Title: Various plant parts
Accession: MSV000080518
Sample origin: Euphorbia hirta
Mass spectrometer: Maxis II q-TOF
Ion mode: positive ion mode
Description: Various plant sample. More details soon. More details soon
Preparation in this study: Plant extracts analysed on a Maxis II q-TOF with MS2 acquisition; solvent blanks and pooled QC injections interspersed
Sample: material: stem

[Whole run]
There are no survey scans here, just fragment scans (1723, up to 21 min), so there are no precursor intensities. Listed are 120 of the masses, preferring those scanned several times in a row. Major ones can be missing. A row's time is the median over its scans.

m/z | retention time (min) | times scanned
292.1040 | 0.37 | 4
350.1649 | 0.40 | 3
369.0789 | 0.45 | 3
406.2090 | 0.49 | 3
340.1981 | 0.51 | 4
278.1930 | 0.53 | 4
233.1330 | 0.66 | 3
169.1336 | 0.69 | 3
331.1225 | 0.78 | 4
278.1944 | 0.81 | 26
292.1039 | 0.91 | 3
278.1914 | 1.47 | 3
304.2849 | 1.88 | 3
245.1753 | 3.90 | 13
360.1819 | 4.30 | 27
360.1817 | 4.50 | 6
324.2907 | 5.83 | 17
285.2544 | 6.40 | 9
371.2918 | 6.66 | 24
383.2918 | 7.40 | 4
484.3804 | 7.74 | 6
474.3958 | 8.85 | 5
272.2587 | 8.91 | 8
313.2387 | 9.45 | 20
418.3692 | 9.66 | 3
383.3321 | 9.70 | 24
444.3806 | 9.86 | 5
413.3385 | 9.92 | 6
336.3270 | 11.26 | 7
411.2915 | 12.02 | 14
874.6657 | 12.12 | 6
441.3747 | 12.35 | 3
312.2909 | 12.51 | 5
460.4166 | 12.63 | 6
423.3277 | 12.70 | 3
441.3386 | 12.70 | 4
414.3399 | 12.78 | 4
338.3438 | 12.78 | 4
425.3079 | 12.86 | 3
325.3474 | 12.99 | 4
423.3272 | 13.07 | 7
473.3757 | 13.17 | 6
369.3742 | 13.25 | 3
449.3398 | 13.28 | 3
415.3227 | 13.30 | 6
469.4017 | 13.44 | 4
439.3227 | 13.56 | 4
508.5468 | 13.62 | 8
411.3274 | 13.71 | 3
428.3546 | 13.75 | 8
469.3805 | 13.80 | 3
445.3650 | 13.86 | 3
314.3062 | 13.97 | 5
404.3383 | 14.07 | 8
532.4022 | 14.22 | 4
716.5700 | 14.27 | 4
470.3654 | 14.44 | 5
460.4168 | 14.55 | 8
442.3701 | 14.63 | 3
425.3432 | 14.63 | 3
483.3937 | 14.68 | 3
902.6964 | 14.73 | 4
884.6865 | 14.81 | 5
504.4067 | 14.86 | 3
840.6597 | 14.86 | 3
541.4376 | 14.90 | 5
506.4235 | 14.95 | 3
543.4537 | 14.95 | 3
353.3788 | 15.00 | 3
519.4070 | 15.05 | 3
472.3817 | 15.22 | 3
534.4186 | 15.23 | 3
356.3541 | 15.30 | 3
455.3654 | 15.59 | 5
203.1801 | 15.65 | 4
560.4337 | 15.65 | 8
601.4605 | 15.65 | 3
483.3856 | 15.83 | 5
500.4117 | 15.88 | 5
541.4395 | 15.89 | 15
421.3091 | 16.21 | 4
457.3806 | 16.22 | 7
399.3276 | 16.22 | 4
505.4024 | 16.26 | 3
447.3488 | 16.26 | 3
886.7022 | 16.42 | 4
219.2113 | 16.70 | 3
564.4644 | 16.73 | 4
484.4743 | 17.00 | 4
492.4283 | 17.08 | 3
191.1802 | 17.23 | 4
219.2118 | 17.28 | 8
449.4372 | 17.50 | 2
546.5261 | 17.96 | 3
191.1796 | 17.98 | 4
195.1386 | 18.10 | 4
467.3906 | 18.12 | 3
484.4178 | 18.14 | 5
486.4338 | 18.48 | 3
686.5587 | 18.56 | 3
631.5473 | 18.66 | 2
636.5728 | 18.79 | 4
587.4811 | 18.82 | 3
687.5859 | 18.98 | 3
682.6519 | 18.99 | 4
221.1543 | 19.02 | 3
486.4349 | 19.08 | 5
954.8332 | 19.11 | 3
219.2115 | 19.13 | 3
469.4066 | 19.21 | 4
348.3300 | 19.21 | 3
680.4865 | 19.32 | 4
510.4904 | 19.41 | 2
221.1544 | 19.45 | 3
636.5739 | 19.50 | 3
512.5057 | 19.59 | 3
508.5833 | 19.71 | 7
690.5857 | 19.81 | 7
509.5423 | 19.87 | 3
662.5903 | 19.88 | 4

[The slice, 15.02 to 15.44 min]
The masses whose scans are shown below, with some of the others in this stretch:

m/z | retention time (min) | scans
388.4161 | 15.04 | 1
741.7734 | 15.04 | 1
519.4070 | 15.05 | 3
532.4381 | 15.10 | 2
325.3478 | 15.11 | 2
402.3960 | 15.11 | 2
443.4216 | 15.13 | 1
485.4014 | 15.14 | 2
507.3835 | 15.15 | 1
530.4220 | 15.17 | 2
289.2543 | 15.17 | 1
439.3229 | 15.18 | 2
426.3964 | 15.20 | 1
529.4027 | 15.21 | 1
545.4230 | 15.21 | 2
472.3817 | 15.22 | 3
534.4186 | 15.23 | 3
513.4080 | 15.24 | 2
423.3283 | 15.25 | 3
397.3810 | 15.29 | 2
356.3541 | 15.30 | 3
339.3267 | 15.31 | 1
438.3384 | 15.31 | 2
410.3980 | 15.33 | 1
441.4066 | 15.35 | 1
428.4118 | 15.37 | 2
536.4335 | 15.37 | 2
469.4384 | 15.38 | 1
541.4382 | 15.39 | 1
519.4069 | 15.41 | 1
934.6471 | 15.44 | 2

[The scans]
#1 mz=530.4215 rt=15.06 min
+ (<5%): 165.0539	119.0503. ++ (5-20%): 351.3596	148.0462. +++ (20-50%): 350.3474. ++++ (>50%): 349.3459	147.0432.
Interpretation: Likely formula C33H52O4 ([M+NH4]+, ion C33H56NO4+). (p = 0.73).
Annotated peaks:
- m/z 351.3596 C24H47O+ (loss of C9H9NO3)
- m/z 349.3459 C24H45O+ (loss of C9H11NO3)
- m/z 147.0432 C9H7O2+

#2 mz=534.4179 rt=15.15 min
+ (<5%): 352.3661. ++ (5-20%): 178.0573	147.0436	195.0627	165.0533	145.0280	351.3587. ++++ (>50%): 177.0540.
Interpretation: Likely formula C32H52O5 ([M+NH4]+, ion C32H56NO5+). (p = 0.93). Class: Cinnamic acids and derivatives.
Annotated peaks:
- m/z 177.0540 C10H9O3+
- m/z 165.0533 C9H9O3+
- m/z 147.0436 C9H7O2+
- m/z 145.0280 C9H5O2+

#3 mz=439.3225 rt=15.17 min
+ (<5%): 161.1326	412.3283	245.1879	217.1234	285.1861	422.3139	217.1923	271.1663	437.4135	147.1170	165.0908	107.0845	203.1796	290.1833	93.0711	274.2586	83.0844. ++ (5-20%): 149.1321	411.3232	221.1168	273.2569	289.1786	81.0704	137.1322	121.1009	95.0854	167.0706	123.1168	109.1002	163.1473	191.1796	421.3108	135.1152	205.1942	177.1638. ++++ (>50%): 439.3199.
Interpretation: Ion formula C29H43O3+; adduct and structure open. (p = 1.00).
Annotated peaks:
- m/z 439.3199 C29H43O3+ (precursor)
- m/z 421.3108 C29H41O2+ (loss of H2O)
- m/z 411.3232 C28H43O2+ (loss of CO)
- m/z 289.1786 C18H25O3+ (loss of C11H18)
- m/z 273.2569 C20H33+ (loss of C9H10O3)
- m/z 245.1879 C17H25O+ (loss of C12H18O2)
- m/z 221.1168 C13H17O3+
- m/z 205.1942 C15H25+
- m/z 203.1796 C15H23+
- m/z 191.1796 C14H23+
- m/z 177.1638 C13H21+
- m/z 167.0706 C9H11O3+
- m/z 165.0908 C10H13O2+
- m/z 163.1473 C12H19+
- m/z 161.1326 C12H17+
- m/z 147.1170 C11H15+
- m/z 137.1322 C10H17+
- m/z 109.1002 C8H13+
- m/z 107.0845 C8H11+
- m/z 95.0854 C7H11+
- m/z 83.0844 C6H11+
- m/z 81.0704 C6H9+

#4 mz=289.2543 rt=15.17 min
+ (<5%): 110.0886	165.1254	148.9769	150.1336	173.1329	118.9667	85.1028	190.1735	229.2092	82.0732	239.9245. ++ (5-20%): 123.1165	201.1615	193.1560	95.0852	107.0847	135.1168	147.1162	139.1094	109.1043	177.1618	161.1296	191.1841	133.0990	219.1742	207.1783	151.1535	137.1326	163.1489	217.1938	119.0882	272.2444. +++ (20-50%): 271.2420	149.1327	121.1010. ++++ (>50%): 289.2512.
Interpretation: Ion formula C20H33O+; adduct and structure open. (p = 1.00).
Annotated peaks:
- m/z 289.2512 C20H33O+ (precursor)
- m/z 271.2420 C20H31+ (loss of H2O)
- m/z 219.1742 C15H23O+ (loss of C5H10)
- m/z 217.1938 C16H25+ (loss of C4H8O)
- m/z 147.1162 C11H15+ (loss of C9H18O)
- m/z 137.1326 C10H17+ (loss of C10H16O)
- m/z 107.0847 C8H11+ (loss of C12H22O)
- m/z 95.0852 C7H11+ (loss of C13H22O)

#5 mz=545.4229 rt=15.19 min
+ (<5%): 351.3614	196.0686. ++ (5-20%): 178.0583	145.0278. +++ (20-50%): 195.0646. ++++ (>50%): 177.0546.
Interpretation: Ion formula probably C34H57O5+. (p = 0.65).
Annotated peaks:
- m/z 195.0646 C10H11O4+
- m/z 177.0546 C10H9O3+
- m/z 145.0278 C9H5O2+

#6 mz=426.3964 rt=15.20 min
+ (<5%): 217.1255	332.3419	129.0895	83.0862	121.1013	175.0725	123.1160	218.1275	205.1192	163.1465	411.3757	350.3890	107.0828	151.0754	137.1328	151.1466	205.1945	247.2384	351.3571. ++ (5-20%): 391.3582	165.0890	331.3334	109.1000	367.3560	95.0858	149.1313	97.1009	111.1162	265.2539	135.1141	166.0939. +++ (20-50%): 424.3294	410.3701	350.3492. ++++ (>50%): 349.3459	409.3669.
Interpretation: Likely formula C26H48O3 ([M+NH4]+, ion C26H52NO3+). (p = 0.97).
Annotated peaks:
- m/z 409.3669 C26H49O3+ (loss of NH3)
- m/z 367.3560 C24H47O2+ (loss of C2H5NO)
- m/z 349.3459 C24H45O+ (loss of C2H7NO2)
- m/z 331.3334 C24H43+
- m/z 111.1162 C8H15+
- m/z 109.1000 C8H13+
- m/z 97.1009 C7H13+
- m/z 95.0858 C7H11+

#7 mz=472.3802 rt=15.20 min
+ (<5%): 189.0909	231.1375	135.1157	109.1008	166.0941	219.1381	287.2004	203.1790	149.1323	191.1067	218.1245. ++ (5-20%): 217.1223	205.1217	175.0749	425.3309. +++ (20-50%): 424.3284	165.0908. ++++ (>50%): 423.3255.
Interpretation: [M+NH4]+ of C30H46O3; a weak lead is COCc1c(O)c(C)c(C)c2c1CCC(C)(CCC=C(C)CCC=C(C)CCC=C(C)C)O2 or something close to it. (p = 0.51).
Ranked candidates for C30H46O3 [M+NH4]+:
- COCc1c(O)c(C)c(C)c2c1CCC(C)(CCC=C(C)CCC=C(C)CCC=C(C)C)O2, p=15%
- not listed, p=85%
Annotated peaks:
- m/z 423.3255 C29H43O2+
- m/z 217.1223 C14H17O2+
- m/z 205.1217 C13H17O2+
- m/z 189.0909 C12H13O2+
- m/z 175.0749 C11H11O2+
- m/z 165.0908 C10H13O2+

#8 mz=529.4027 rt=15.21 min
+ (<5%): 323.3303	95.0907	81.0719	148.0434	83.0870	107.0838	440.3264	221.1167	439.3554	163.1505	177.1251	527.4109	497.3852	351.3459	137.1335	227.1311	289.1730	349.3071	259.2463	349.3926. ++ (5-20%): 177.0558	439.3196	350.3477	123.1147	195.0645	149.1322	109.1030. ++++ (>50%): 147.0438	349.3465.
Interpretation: Ion formula probably C32H53N2O4+. A better scan would help confirm this. (p = 0.80).
Annotated peaks:
- m/z 439.3196 C29H43O3+ (loss of C3H10N2O)
- m/z 349.3465 C24H45O+ (loss of C8H8N2O3)
- m/z 323.3303 C22H43O+
- m/z 195.0645 C10H11O4+
- m/z 177.0558 C13H7N+•
- m/z 147.0438 C9H7O2+

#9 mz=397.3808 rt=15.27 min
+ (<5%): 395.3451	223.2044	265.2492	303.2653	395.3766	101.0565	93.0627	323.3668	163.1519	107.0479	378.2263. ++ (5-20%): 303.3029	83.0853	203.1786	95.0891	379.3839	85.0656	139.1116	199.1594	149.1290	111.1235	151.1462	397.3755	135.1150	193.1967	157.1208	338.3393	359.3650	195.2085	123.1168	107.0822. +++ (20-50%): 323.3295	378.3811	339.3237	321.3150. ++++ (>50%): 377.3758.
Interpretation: Ion formula C24H49N2O2+; adduct and structure open. Another ion of the same compound would help confirm this.

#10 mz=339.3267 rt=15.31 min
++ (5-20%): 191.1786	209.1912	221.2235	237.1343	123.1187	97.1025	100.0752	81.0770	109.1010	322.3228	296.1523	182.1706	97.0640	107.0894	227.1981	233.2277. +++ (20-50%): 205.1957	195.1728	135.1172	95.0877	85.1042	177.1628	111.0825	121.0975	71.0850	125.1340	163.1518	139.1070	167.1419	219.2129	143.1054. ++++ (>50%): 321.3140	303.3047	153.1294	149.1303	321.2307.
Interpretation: Ion formula C22H43O2+; adduct and structure open. Much of the strong signal is not assigned to this ion.

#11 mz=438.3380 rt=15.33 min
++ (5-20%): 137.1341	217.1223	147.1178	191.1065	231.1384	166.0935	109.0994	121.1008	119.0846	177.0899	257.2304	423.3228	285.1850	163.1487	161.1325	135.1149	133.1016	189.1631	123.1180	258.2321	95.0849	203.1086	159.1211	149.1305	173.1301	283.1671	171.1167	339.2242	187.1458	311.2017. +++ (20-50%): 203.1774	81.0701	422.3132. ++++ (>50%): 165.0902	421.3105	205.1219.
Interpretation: Ion formula probably C29H44NO2+. (p = 0.51).
Annotated peaks:
- m/z 421.3105 C29H41O2+ (loss of NH3)
- m/z 285.1850 C19H25O2+ (loss of C10H19N)
- m/z 283.1671 C19H23O2+ (loss of C10H21N)
- m/z 231.1384 C15H19O2+
- m/z 217.1223 C14H17O2+
- m/z 205.1219 C13H17O2+
- m/z 191.1065 C12H15O2+
- m/z 189.1631 C14H21+
- m/z 177.0899 C11H13O2+
- m/z 171.1167 C13H15+
- m/z 165.0902 C10H13O2+
- m/z 161.1325 C12H17+
- m/z 133.1016 C10H13+
- m/z 119.0846 C9H11+
- m/z 95.0849 C7H11+
- m/z 81.0701 C6H9+

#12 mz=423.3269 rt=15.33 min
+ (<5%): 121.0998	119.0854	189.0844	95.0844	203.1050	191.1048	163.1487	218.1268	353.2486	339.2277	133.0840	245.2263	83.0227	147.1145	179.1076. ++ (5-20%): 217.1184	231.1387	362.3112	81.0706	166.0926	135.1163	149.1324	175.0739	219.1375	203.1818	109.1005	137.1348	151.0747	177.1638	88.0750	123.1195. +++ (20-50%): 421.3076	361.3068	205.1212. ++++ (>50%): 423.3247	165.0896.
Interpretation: Ion formula probably C29H43O2+. (p = 0.87). Class: Prenol lipids.
Ranked candidates:
- Vatiquinone, CC(C)=CCCC(C)=CCCC(C)=CCCC(C)(O)CCC1=C(C)C(=O)C(C)=C(C)C1=O as [M+H-H2O]+, p=32%
- CC(C)=CCCC(C)=CC=CC(C)=CCCC1(C)CCc2c(C)c(O)c(C)c(C)c2O1 as [M+H]+, p=12%
- CC(C)=CCCC(C)=CCCC(C)=CCCC(C)=CCC1=C(C)C(C)=C(C)C(=O)C1=O as [M+H]+, p=8%
- not listed, p=48%
Annotated peaks:
- m/z 423.3247 C29H43O2+ (precursor)
- m/z 245.2263 C18H29+ (loss of C11H14O2)
- m/z 219.1375 C14H19O2+
- m/z 205.1212 C13H17O2+
- m/z 203.1050 C13H15O2+
- m/z 177.1638 C13H21+
- m/z 175.0739 C11H11O2+
- m/z 165.0896 C10H13O2+
- m/z 151.0747 C9H11O2+
- m/z 119.0854 C9H11+
- m/z 109.1005 C8H13+
- m/z 95.0844 C7H11+

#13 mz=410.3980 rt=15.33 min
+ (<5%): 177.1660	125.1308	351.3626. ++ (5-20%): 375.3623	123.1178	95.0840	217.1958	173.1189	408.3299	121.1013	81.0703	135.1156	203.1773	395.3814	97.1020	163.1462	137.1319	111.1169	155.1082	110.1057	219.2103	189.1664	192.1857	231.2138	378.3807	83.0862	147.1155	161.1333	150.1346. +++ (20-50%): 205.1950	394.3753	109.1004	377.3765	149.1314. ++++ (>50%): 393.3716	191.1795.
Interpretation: Fragments with one fitting formula: 147.1155 C11H15+, 137.1319 C10H17+, 111.1169 C8H15+, 109.1004 C8H13+, 83.0862 C6H11+, 81.0703 C6H9+. Formula: undetermined. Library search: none.

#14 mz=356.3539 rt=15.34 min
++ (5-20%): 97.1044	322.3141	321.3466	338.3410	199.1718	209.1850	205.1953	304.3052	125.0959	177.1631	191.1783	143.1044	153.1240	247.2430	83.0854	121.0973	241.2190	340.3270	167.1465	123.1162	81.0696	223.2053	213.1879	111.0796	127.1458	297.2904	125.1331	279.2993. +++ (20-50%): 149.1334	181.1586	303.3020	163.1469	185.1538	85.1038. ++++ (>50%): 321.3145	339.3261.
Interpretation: Likely the lipid FA 22:1 (C22H42O2, [M+NH4]+). (p = 0.75).
Annotated peaks:
- m/z 339.3261 C22H43O2+ (loss of NH3)
- m/z 338.3410 C22H44NO+ (loss of H2O)
- m/z 321.3145 C22H41O+ (loss of H2O + NH3)
- m/z 303.3020 C22H39+ (loss of 2 H2O + NH3)
- m/z 191.1783 C14H23+
- m/z 185.1538 C11H21O2+ (loss of C11H25N)
- m/z 181.1586 C12H21O+
- m/z 177.1631 C13H21+
- m/z 163.1469 C12H19+
- m/z 125.0959 C8H13O+
- m/z 111.0796 C7H11O+
- m/z 83.0854 C6H11+
- m/z 81.0696 C6H9+

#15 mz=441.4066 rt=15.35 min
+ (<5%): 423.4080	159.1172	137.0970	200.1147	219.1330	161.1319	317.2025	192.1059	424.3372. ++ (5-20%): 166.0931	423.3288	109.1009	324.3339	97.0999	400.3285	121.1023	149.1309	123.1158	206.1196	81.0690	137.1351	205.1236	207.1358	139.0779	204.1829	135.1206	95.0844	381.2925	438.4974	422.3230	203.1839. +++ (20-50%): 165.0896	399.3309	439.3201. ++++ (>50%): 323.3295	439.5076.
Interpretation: Ion formula probably C26H53N2O3+. (p = 0.60).
Annotated peaks:
- m/z 323.3295 C22H43O+ (loss of C4H10N2O2)
- m/z 165.0896 C10H13O2+
- m/z 161.1319 C12H17+
- m/z 159.1172 C12H15+
- m/z 109.1009 C8H13+
- m/z 97.0999 C7H13+
- m/z 95.0844 C7H11+
- m/z 81.0690 C6H9+

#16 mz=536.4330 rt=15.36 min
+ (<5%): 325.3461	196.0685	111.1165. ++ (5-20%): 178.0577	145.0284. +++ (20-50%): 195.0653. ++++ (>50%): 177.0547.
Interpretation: Likely formula C32H54O5 ([M+NH4]+, ion C32H58NO5+). (p = 0.98). Class: Cinnamic acids and derivatives.
Ranked candidates for C32H54O5 [M+NH4]+:
- COc1cc(C=CC(=O)OCCCCCCCCCCCCCCCCCCCCCCO)ccc1O (in silico), p=10%
- CCCCCCCCCCCCCCCCC(O)CCCCCOC(=O)C=Cc1ccc(O)c(OC)c1 (in silico), p=3%
- not listed, p=87%
Annotated peaks:
- m/z 195.0653 C10H11O4+
- m/z 177.0547 C10H9O3+
- m/z 145.0284 C9H5O2+

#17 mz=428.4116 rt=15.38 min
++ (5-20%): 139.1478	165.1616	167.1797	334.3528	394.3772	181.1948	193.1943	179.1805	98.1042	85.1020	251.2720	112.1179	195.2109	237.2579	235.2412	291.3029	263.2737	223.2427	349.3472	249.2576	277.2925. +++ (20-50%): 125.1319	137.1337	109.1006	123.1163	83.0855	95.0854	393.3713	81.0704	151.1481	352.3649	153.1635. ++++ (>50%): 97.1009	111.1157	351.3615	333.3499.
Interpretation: Likely formula C26H50O3 ([M+NH4]+, ion C26H54NO3+). (p = 0.99).
Annotated peaks:
- m/z 393.3713 C26H49O2+ (loss of H2O + NH3)
- m/z 351.3615 C24H47O+ (loss of C2H7NO2)
- m/z 349.3472 C24H45O+
- m/z 333.3499 C24H45+
- m/z 251.2720 C18H35+ (loss of C8H19NO3)
- m/z 237.2579 C17H33+ (loss of C9H21NO3)
- m/z 235.2412 C17H31+
- m/z 195.2109 C14H27+
- m/z 193.1943 C14H25+
- m/z 181.1948 C13H25+
- m/z 167.1797 C12H23+
- m/z 153.1635 C11H21+
- m/z 151.1481 C11H19+
- m/z 139.1478 C10H19+
- m/z 125.1319 C9H17+
- m/z 111.1157 C8H15+
- m/z 109.1006 C8H13+
- m/z 97.1009 C7H13+
- m/z 95.0854 C7H11+
- m/z 83.0855 C6H11+
- m/z 81.0704 C6H9+

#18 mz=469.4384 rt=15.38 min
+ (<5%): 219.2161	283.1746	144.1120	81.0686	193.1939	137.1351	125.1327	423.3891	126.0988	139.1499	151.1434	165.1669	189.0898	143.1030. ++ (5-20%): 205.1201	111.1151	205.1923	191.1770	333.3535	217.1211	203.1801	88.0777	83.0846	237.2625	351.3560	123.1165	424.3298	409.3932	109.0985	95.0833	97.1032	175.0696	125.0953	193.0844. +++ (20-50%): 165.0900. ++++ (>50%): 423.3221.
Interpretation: Ion formula probably C28H57N2O3+. Another ion of the same compound would help confirm this. Much of the strong signal is not assigned to this ion.

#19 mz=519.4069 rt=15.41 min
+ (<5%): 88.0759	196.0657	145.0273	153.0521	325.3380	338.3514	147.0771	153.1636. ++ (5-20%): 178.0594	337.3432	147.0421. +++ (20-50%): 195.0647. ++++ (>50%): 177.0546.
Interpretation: Appears at about the same time as scan 16, and together they fit one molecule, C32H54O5, as [M+NH4]+ there and [M+H]+ here. That would make the ion C32H55O5+.
Annotated peaks:
- m/z 195.0647 C10H11O4+
- m/z 177.0546 C10H9O3+
- m/z 145.0273 C9H5O2+

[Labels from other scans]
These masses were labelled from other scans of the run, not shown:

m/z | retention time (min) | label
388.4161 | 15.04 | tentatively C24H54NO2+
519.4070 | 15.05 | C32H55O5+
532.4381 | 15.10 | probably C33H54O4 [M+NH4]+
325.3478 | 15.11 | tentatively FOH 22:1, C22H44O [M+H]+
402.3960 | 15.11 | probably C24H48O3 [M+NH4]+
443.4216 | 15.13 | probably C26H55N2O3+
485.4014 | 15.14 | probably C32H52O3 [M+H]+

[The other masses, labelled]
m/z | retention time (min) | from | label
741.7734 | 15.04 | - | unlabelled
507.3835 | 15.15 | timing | probably [M+Na]+ of the molecule that gives 485.4014 (C32H52O3)
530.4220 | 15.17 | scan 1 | probably C33H52O4 [M+NH4]+
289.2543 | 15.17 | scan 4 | C20H33O+
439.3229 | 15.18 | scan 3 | C29H43O3+
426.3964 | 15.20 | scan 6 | probably C26H48O3 [M+NH4]+
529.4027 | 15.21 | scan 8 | tentatively C32H53N2O4+
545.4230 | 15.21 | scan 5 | tentatively C34H57O5+
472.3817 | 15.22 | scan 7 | tentatively COCc1c(O)c(C)c(C)c2c1CCC(C)(CCC=C(C)CCC=C(C)CCC=C(C)C)O2 or an isomer, C30H46O3 [M+NH4]+
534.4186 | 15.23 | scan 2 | probably C32H52O5 [M+NH4]+
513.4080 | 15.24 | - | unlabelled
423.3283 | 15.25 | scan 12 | tentatively C29H43O2+
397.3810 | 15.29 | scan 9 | probably C24H49N2O2+
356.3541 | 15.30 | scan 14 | likely FA 22:1, C22H42O2 [M+NH4]+
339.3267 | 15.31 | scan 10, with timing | probably [M+H]+ of the molecule that gives 356.3541 (likely FA 22:1)
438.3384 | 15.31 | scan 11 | tentatively C29H44NO2+
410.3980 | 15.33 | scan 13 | unlabelled
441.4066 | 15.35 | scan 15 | tentatively C26H53N2O3+
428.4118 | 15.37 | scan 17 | probably C26H50O3 [M+NH4]+
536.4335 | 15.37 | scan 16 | probably C32H54O5 [M+NH4]+
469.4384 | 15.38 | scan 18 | tentatively C28H57N2O3+ (the spectrum may be mixed)
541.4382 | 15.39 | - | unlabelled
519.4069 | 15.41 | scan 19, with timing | probably [M+H]+ of the molecule that gives 536.4335 (C32H54O5)
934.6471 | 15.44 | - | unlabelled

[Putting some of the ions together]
- At 15.14 min, 2 masses probably come from one molecule, C32H52O3: 485.4014 [M+H]+ and 507.3835 [M+Na]+.
- At 15.30 min, 2 masses probably come from one molecule, likely FA 22:1 (C22H42O2): 356.3541 [M+NH4]+ and 339.3267 [M+H]+.
- At 15.37 min, 2 masses probably come from one molecule, C32H54O5: 536.4335 [M+NH4]+ and 519.4069 [M+H]+.